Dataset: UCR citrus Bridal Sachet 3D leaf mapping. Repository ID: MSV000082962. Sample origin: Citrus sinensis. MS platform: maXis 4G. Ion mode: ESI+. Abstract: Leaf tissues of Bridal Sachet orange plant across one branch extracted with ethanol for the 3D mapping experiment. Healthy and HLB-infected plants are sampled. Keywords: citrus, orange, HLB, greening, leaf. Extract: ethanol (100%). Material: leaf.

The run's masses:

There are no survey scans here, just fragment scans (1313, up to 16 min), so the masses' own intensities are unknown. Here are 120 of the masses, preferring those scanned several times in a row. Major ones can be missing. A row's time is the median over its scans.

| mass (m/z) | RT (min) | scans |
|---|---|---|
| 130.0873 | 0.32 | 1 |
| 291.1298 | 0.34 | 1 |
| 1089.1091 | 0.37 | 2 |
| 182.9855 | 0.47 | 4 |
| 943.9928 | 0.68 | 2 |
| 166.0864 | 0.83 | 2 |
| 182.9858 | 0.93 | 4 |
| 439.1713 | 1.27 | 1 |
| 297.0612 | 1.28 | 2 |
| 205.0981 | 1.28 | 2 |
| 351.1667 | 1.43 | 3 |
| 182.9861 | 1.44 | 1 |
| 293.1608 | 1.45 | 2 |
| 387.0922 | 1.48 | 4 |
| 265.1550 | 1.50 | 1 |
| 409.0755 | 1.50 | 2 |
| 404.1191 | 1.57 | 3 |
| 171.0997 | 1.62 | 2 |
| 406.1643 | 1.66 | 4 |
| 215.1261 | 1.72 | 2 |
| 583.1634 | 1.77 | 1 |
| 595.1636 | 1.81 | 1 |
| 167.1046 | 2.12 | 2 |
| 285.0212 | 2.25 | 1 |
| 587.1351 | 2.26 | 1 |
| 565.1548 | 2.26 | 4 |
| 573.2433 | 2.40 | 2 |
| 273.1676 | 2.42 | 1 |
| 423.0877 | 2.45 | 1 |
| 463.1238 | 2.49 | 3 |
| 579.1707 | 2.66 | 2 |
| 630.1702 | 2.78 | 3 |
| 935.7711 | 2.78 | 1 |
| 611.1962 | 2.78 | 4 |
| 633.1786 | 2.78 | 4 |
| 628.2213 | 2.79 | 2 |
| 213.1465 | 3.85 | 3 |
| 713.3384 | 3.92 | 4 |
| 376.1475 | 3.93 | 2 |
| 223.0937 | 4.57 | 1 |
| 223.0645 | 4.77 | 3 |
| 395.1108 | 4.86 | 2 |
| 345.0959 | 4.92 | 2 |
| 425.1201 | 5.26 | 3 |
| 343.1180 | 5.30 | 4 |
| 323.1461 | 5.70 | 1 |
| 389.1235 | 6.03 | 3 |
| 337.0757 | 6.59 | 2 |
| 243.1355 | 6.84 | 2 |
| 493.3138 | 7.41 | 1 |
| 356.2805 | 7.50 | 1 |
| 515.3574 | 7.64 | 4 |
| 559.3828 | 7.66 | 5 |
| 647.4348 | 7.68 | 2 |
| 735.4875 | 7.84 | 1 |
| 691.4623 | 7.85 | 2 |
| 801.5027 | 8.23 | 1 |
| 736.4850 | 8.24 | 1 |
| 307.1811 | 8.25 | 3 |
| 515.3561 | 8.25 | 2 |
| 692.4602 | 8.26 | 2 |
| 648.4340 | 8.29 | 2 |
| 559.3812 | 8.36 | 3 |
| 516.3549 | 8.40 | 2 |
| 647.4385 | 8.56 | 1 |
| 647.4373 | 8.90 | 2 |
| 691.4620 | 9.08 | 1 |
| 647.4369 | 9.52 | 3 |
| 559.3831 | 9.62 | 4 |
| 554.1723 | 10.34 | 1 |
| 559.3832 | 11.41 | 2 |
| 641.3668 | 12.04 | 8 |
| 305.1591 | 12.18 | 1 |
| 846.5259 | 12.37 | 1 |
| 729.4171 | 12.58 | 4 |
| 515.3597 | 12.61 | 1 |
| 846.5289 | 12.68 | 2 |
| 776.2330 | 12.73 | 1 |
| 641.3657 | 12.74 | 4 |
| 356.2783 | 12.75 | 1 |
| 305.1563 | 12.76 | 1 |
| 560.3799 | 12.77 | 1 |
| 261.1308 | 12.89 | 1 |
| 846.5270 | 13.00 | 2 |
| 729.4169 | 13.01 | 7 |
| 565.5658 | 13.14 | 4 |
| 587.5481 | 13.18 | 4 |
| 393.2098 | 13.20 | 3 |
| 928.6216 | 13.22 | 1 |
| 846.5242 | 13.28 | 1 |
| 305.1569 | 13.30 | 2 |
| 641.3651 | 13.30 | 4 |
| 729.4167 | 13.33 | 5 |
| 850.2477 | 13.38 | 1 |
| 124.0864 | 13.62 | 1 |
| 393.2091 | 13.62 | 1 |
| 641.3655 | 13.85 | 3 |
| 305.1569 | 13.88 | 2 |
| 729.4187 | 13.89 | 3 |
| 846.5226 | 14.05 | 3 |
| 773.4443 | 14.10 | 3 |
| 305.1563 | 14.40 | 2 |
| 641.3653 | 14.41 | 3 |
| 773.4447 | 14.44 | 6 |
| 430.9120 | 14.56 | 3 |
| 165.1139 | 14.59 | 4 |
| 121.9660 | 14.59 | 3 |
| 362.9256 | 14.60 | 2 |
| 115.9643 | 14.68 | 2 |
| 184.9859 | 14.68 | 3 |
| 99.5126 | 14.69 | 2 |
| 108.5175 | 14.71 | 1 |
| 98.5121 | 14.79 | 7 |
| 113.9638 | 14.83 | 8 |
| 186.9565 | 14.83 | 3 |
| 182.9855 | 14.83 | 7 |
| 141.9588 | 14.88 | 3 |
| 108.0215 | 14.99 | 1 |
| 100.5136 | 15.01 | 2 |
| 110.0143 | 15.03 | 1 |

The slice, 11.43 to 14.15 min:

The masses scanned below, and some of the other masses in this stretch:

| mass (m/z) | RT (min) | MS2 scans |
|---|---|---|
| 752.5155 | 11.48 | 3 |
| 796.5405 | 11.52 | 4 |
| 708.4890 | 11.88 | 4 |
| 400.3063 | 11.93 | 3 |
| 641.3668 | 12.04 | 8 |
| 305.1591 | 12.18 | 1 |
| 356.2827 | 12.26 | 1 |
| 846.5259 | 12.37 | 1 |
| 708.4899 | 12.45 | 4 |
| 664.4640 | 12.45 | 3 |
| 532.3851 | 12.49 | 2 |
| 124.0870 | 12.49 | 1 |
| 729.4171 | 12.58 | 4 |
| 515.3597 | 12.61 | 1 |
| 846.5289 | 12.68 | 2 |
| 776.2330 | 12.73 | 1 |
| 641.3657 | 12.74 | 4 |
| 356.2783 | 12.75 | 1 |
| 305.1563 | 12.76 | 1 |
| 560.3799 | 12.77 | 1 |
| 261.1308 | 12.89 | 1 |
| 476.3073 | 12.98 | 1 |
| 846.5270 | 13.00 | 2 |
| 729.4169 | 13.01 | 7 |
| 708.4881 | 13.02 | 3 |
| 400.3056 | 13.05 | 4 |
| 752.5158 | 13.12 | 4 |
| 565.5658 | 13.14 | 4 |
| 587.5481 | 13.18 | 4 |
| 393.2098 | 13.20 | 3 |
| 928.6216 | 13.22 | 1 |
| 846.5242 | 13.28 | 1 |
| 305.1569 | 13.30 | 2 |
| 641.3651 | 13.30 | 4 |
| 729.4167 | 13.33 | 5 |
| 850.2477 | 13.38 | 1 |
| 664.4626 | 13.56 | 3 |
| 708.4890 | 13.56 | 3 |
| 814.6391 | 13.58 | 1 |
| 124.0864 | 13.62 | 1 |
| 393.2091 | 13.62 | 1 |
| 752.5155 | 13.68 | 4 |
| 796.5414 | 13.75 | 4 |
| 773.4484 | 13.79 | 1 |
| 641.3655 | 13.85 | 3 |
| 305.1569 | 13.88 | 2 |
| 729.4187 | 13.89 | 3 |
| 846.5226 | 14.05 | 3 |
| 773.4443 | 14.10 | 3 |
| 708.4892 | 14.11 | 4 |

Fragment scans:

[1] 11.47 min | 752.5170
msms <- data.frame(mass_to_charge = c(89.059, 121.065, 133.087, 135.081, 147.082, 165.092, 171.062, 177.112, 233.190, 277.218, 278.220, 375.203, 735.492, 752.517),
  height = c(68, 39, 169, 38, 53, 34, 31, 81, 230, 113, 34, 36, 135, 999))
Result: Ion formula C38H74NO13+; adduct and structure open. (p = 0.99).
Peaks: 752.517 C38H74NO13+ precursor; 735.492 C38H71O13+; 177.112 C8H17O4+; 165.092 C10H13O2+; 135.081 C9H11O+; 121.065 C8H9O+; 89.059 C4H9O2+

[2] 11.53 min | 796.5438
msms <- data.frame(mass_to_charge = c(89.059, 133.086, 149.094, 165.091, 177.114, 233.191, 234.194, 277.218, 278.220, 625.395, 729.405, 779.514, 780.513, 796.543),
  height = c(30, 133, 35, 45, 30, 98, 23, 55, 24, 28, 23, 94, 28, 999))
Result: Ion formula C40H78NO14+; adduct and structure open. (p = 0.96).
Peaks: 796.543 C40H78NO14+ precursor; 780.513 C39H74NO14+; 779.514 C40H75O14+; 165.091 C10H13O2+; 89.059 C4H9O2+

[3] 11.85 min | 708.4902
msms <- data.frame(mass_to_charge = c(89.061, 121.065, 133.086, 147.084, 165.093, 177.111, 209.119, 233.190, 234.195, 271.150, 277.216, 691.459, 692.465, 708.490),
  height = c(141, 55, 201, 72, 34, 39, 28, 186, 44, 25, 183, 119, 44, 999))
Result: C36H70NO12+; most likely C36H66O12 as [M+NH4]+. No structure assigned. (p = 0.94).
Peaks: 708.490 C36H70NO12+ precursor; 691.459 C36H67O12+; 277.216 C18H29O2+; 177.111 C8H17O4+; 121.065 C8H9O+; 89.061 C4H9O2+
Ranked candidates for C36H66O12 [M+NH4]+: 0.56 Octoxynol-11, CC(C)(C)CC(C)(C)c1ccc(OCCOCCOCCOCCOCCOCCOCCOCCOCCOCCOCCO)cc1; 0.08 CCCCCCCCc1ccc(OCCOCCOCCOCCOCCOCCOCCOCCOCCOCCOCCO)cc1; 0.36 not listed

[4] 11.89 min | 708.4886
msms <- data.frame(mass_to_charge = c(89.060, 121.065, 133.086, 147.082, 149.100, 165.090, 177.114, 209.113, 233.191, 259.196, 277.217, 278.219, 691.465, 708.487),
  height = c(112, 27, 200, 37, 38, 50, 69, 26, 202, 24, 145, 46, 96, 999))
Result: Ion formula C36H70NO12+; adduct and structure open. (p = 0.98).
Peaks: 708.487 C36H70NO12+ precursor; 691.465 C36H67O12+; 277.217 C18H29O2+; 165.090 C10H13O2+; 121.065 C8H9O+; 89.060 C4H9O2+

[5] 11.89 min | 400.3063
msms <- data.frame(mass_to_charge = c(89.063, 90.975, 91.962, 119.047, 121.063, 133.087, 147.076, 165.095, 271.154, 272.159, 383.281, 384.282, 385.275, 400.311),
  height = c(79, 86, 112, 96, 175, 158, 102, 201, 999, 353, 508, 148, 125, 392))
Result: Ion formula C22H42NO5+; adduct and structure open. (p = 0.92).
Peaks: 383.281 C22H39O5+; 271.154 C14H23O5+; 121.063 C8H9O+

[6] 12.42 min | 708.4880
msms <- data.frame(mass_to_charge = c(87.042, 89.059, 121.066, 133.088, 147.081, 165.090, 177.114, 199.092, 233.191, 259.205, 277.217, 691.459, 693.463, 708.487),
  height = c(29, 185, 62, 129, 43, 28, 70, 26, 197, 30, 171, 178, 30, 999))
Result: Ion formula C36H70NO12+; adduct and structure open. (p = 0.98).
Peaks: 708.487 C36H70NO12+ precursor; 691.459 C36H67O12+; 277.217 C18H29O2+; 259.205 C18H27O+; 165.090 C10H13O2+; 147.081 C10H11O+; 89.059 C4H9O2+; 87.042 C4H7O2+

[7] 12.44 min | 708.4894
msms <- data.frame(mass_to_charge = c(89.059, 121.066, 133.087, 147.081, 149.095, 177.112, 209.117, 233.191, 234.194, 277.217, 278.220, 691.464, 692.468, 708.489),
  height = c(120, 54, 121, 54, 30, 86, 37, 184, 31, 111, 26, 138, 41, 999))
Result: Ion formula C36H70NO12+; adduct and structure open. (p = 0.98).
Peaks: 708.489 C36H70NO12+ precursor; 691.464 C36H67O12+; 277.217 C18H29O2+; 209.117 C12H17O3+; 177.112 C8H17O4+; 149.095 C10H13O+; 147.081 C10H11O+; 89.059 C4H9O2+

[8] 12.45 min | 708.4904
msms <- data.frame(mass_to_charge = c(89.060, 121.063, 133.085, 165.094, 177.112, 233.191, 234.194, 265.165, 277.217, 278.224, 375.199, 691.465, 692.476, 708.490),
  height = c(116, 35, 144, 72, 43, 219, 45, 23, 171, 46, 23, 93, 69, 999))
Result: C36H70NO12+; most likely C36H66O12 as [M+NH4]+. No structure assigned. (p = 0.94).
Peaks: 708.490 C36H70NO12+ precursor; 691.465 C36H67O12+; 375.199 C18H31O8+; 277.217 C18H29O2+; 265.165 C12H25O6+; 177.112 C8H17O4+; 89.060 C4H9O2+
Ranked candidates for C36H66O12 [M+NH4]+: 0.51 Octoxynol-11, CC(C)(C)CC(C)(C)c1ccc(OCCOCCOCCOCCOCCOCCOCCOCCOCCOCCOCCO)cc1; 0.11 CCCCCCCCc1ccc(OCCOCCOCCOCCOCCOCCOCCOCCOCCOCCOCCO)cc1; 0.38 not listed

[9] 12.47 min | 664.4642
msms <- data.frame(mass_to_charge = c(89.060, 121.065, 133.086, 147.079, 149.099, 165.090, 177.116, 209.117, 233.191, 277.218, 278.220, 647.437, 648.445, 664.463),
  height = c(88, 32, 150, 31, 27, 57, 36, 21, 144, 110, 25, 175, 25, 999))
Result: Ion formula C34H66NO11+; adduct and structure open. (p = 0.99).
Peaks: 664.463 C34H66NO11+ precursor; 647.437 C34H63O11+; 209.117 C12H17O3+; 165.090 C10H13O2+; 147.079 C10H11O+; 121.065 C8H9O+; 89.060 C4H9O2+

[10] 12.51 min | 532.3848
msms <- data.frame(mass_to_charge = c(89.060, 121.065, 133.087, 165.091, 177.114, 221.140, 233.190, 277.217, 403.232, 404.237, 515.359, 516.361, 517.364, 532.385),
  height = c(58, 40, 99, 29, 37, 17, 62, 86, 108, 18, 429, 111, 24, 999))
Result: Ion formula C28H54NO8+; adduct and structure open. (p = 1.00). Class: Benzene and substituted derivatives.
Peaks: 532.385 C28H54NO8+ precursor; 515.359 C28H51O8+; 403.232 C20H35O8+; 277.217 C18H29O2+; 165.091 C10H13O2+; 121.065 C8H9O+

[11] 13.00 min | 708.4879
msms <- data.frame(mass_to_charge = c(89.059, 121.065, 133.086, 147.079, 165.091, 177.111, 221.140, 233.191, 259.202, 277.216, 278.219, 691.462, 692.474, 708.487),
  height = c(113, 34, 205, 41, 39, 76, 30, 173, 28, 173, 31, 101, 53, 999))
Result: C36H70NO12+; most likely C36H66O12 as [M+NH4]+. No structure assigned. (p = 0.94).
Peaks: 708.487 C36H70NO12+ precursor; 691.462 C36H67O12+; 277.216 C18H29O2+; 177.111 C8H17O4+; 165.091 C10H13O2+; 147.079 C10H11O+; 121.065 C8H9O+; 89.059 C4H9O2+
Ranked candidates for C36H66O12 [M+NH4]+: 0.51 Octoxynol-11, CC(C)(C)CC(C)(C)c1ccc(OCCOCCOCCOCCOCCOCCOCCOCCOCCOCCOCCO)cc1; 0.11 CCCCCCCCc1ccc(OCCOCCOCCOCCOCCOCCOCCOCCOCCOCCOCCO)cc1; 0.38 not listed

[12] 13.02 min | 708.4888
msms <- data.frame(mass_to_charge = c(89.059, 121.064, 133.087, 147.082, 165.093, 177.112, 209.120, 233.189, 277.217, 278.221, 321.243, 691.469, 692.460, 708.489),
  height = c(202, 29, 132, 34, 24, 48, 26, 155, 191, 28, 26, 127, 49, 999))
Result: Ion formula C36H70NO12+; adduct and structure open. (p = 0.99).
Peaks: 708.489 C36H70NO12+ precursor; 692.460 C35H66NO12+; 321.243 C20H33O3+; 277.217 C18H29O2+; 177.112 C8H17O4+; 121.064 C8H9O+; 89.059 C4H9O2+

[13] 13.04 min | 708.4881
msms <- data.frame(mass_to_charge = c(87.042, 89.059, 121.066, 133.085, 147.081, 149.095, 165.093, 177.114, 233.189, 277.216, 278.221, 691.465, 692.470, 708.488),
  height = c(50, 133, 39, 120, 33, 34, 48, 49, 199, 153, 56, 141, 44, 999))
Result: Ion formula C36H70NO12+; adduct and structure open. (p = 0.98).
Peaks: 708.488 C36H70NO12+ precursor; 691.465 C36H67O12+; 277.216 C18H29O2+; 149.095 C10H13O+; 147.081 C10H11O+; 121.066 C8H9O+; 89.059 C4H9O2+; 87.042 C4H7O2+

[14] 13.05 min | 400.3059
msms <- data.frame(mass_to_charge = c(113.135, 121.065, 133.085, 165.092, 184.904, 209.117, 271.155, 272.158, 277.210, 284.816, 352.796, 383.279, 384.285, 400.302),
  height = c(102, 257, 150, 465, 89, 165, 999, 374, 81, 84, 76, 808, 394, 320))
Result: Ion formula C22H42NO5+; adduct and structure open. (p = 0.99).
Peaks: 400.302 C22H42NO5+ precursor; 383.279 C22H39O5+; 271.155 C14H23O5+; 209.117 C12H17O3+; 165.092 C10H13O2+; 121.065 C8H9O+

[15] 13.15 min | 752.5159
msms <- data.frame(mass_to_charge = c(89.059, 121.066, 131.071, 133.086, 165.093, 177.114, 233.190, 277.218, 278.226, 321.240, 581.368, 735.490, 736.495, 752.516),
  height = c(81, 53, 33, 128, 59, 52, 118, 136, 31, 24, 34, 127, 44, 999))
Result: Ion formula C38H74NO13+; adduct and structure open. (p = 0.99).
Peaks: 752.516 C38H74NO13+ precursor; 735.490 C38H71O13+; 321.240 C20H33O3+; 277.218 C18H29O2+; 131.071 C6H11O3+; 121.066 C8H9O+; 89.059 C4H9O2+

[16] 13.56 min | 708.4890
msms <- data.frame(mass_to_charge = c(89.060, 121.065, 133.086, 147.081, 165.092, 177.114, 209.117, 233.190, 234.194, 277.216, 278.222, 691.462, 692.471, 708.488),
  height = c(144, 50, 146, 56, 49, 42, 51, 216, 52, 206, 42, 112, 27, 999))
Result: C36H70NO12+; most likely C36H66O12 as [M+NH4]+. No structure assigned. (p = 0.95).
Peaks: 708.488 C36H70NO12+ precursor; 691.462 C36H67O12+; 277.216 C18H29O2+; 209.117 C12H17O3+; 165.092 C10H13O2+; 147.081 C10H11O+; 121.065 C8H9O+; 89.060 C4H9O2+
Ranked candidates for C36H66O12 [M+NH4]+: 0.51 Octoxynol-11, CC(C)(C)CC(C)(C)c1ccc(OCCOCCOCCOCCOCCOCCOCCOCCOCCOCCOCCO)cc1; 0.11 CCCCCCCCc1ccc(OCCOCCOCCOCCOCCOCCOCCOCCOCCOCCOCCO)cc1; 0.38 not listed

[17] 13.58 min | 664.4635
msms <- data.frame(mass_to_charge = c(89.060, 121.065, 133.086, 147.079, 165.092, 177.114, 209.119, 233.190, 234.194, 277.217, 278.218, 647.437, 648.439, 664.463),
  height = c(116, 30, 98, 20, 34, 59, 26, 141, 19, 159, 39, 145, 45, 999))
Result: Ion formula C34H66NO11+; adduct and structure open. (p = 0.99).
Peaks: 664.463 C34H66NO11+ precursor; 647.437 C34H63O11+; 277.217 C18H29O2+; 165.092 C10H13O2+; 147.079 C10H11O+; 121.065 C8H9O+; 89.060 C4H9O2+

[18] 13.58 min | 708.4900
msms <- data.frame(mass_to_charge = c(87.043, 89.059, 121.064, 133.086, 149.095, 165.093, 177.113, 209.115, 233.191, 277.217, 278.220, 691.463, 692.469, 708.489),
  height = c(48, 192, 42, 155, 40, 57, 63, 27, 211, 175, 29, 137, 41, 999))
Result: C36H70NO12+; most likely C36H66O12 as [M+NH4]+. No structure assigned. (p = 0.94).
Peaks: 708.489 C36H70NO12+ precursor; 691.463 C36H67O12+; 277.217 C18H29O2+; 209.115 C12H17O3+; 177.113 C8H17O4+; 149.095 C10H13O+; 121.064 C8H9O+; 89.059 C4H9O2+; 87.043 C4H7O2+
Ranked candidates for C36H66O12 [M+NH4]+: 0.51 Octoxynol-11, CC(C)(C)CC(C)(C)c1ccc(OCCOCCOCCOCCOCCOCCOCCOCCOCCOCCOCCO)cc1; 0.11 CCCCCCCCc1ccc(OCCOCCOCCOCCOCCOCCOCCOCCOCCOCCOCCO)cc1; 0.38 not listed

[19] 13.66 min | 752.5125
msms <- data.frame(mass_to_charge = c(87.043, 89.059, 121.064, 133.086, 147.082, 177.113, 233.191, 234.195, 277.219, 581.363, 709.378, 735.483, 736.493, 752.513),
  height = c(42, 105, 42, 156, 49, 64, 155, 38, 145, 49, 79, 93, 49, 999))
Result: Ion formula C38H74NO13+; adduct and structure open. (p = 0.99).
Peaks: 752.513 C38H74NO13+ precursor; 735.483 C38H71O13+; 121.064 C8H9O+; 89.059 C4H9O2+; 87.043 C4H7O2+

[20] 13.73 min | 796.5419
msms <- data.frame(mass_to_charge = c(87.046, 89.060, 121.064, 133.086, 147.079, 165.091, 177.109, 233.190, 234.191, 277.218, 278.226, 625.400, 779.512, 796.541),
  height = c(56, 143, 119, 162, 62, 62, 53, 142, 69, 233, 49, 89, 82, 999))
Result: Ion formula C40H78NO14+; adduct and structure open. (p = 0.96).
Peaks: 796.541 C40H78NO14+ precursor; 779.512 C40H75O14+; 277.218 C18H29O2+; 165.091 C10H13O2+; 147.079 C10H11O+; 121.064 C8H9O+; 89.060 C4H9O2+

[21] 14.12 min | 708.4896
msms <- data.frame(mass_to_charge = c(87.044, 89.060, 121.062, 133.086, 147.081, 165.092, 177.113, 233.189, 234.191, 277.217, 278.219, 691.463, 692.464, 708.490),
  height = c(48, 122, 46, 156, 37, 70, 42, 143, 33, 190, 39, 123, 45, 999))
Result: Ion formula C36H70NO12+; adduct and structure open. (p = 0.98).
Peaks: 708.490 C36H70NO12+ precursor; 691.463 C36H67O12+; 277.217 C18H29O2+; 147.081 C10H11O+; 89.060 C4H9O2+; 87.044 C4H7O2+

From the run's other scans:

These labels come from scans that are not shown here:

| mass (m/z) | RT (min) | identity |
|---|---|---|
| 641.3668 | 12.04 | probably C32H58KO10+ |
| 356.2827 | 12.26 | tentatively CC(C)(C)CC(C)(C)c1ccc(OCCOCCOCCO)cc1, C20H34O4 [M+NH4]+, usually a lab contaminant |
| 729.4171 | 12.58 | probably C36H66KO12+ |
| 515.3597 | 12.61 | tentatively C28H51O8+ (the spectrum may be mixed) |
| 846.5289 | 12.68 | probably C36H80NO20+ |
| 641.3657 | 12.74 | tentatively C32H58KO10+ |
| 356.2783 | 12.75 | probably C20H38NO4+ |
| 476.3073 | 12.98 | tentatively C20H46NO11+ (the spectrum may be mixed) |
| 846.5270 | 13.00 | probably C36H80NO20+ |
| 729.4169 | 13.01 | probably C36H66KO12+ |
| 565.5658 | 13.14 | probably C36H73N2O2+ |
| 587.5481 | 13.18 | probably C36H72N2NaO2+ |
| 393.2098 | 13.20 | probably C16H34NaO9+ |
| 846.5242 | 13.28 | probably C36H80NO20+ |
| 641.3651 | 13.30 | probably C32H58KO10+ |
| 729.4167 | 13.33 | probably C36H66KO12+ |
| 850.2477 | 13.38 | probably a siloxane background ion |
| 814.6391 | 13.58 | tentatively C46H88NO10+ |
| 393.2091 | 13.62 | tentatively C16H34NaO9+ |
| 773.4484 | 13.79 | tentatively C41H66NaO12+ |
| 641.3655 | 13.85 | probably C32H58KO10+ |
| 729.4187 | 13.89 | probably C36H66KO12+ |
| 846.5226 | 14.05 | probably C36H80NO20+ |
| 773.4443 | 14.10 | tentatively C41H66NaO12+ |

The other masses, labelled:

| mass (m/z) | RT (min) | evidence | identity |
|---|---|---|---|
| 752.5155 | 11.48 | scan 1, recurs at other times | C38H74NO13+ (perhaps background, or a peak's tail) |
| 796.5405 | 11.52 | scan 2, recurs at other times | C40H78NO14+ (perhaps background, or a peak's tail) |
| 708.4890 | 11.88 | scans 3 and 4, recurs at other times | probably C36H66O12 [M+NH4]+ (perhaps background, or a peak's tail) |
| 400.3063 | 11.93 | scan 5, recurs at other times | C22H42NO5+ (perhaps background, or a peak's tail) |
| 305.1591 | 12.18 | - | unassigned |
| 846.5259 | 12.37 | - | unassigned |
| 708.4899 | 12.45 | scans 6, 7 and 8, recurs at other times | probably C36H66O12 [M+NH4]+ (perhaps background, or a peak's tail) |
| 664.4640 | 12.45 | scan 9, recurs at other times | C34H66NO11+ (perhaps background, or a peak's tail) |
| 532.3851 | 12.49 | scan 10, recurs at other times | C28H54NO8+ (perhaps background, or a peak's tail) |
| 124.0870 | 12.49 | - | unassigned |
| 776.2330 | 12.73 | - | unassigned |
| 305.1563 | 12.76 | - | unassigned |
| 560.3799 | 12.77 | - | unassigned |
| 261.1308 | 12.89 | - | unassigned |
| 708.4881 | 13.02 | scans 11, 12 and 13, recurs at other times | probably C36H66O12 [M+NH4]+ (perhaps background, or a peak's tail) |
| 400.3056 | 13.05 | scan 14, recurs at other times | C22H42NO5+ (perhaps background, or a peak's tail) |
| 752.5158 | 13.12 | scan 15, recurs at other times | C38H74NO13+ (perhaps background, or a peak's tail) |
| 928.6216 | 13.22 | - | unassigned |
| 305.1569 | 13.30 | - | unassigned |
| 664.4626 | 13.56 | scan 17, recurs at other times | C34H66NO11+ (perhaps background, or a peak's tail) |
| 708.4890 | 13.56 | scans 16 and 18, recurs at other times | probably C36H66O12 [M+NH4]+ (perhaps background, or a peak's tail) |
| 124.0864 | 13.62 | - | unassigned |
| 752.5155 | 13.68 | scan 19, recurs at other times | C38H74NO13+ (perhaps background, or a peak's tail) |
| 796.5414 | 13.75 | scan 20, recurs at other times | C40H78NO14+ (perhaps background, or a peak's tail) |
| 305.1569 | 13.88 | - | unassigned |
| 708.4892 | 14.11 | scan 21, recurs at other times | C36H70NO12+ (perhaps background, or a peak's tail) |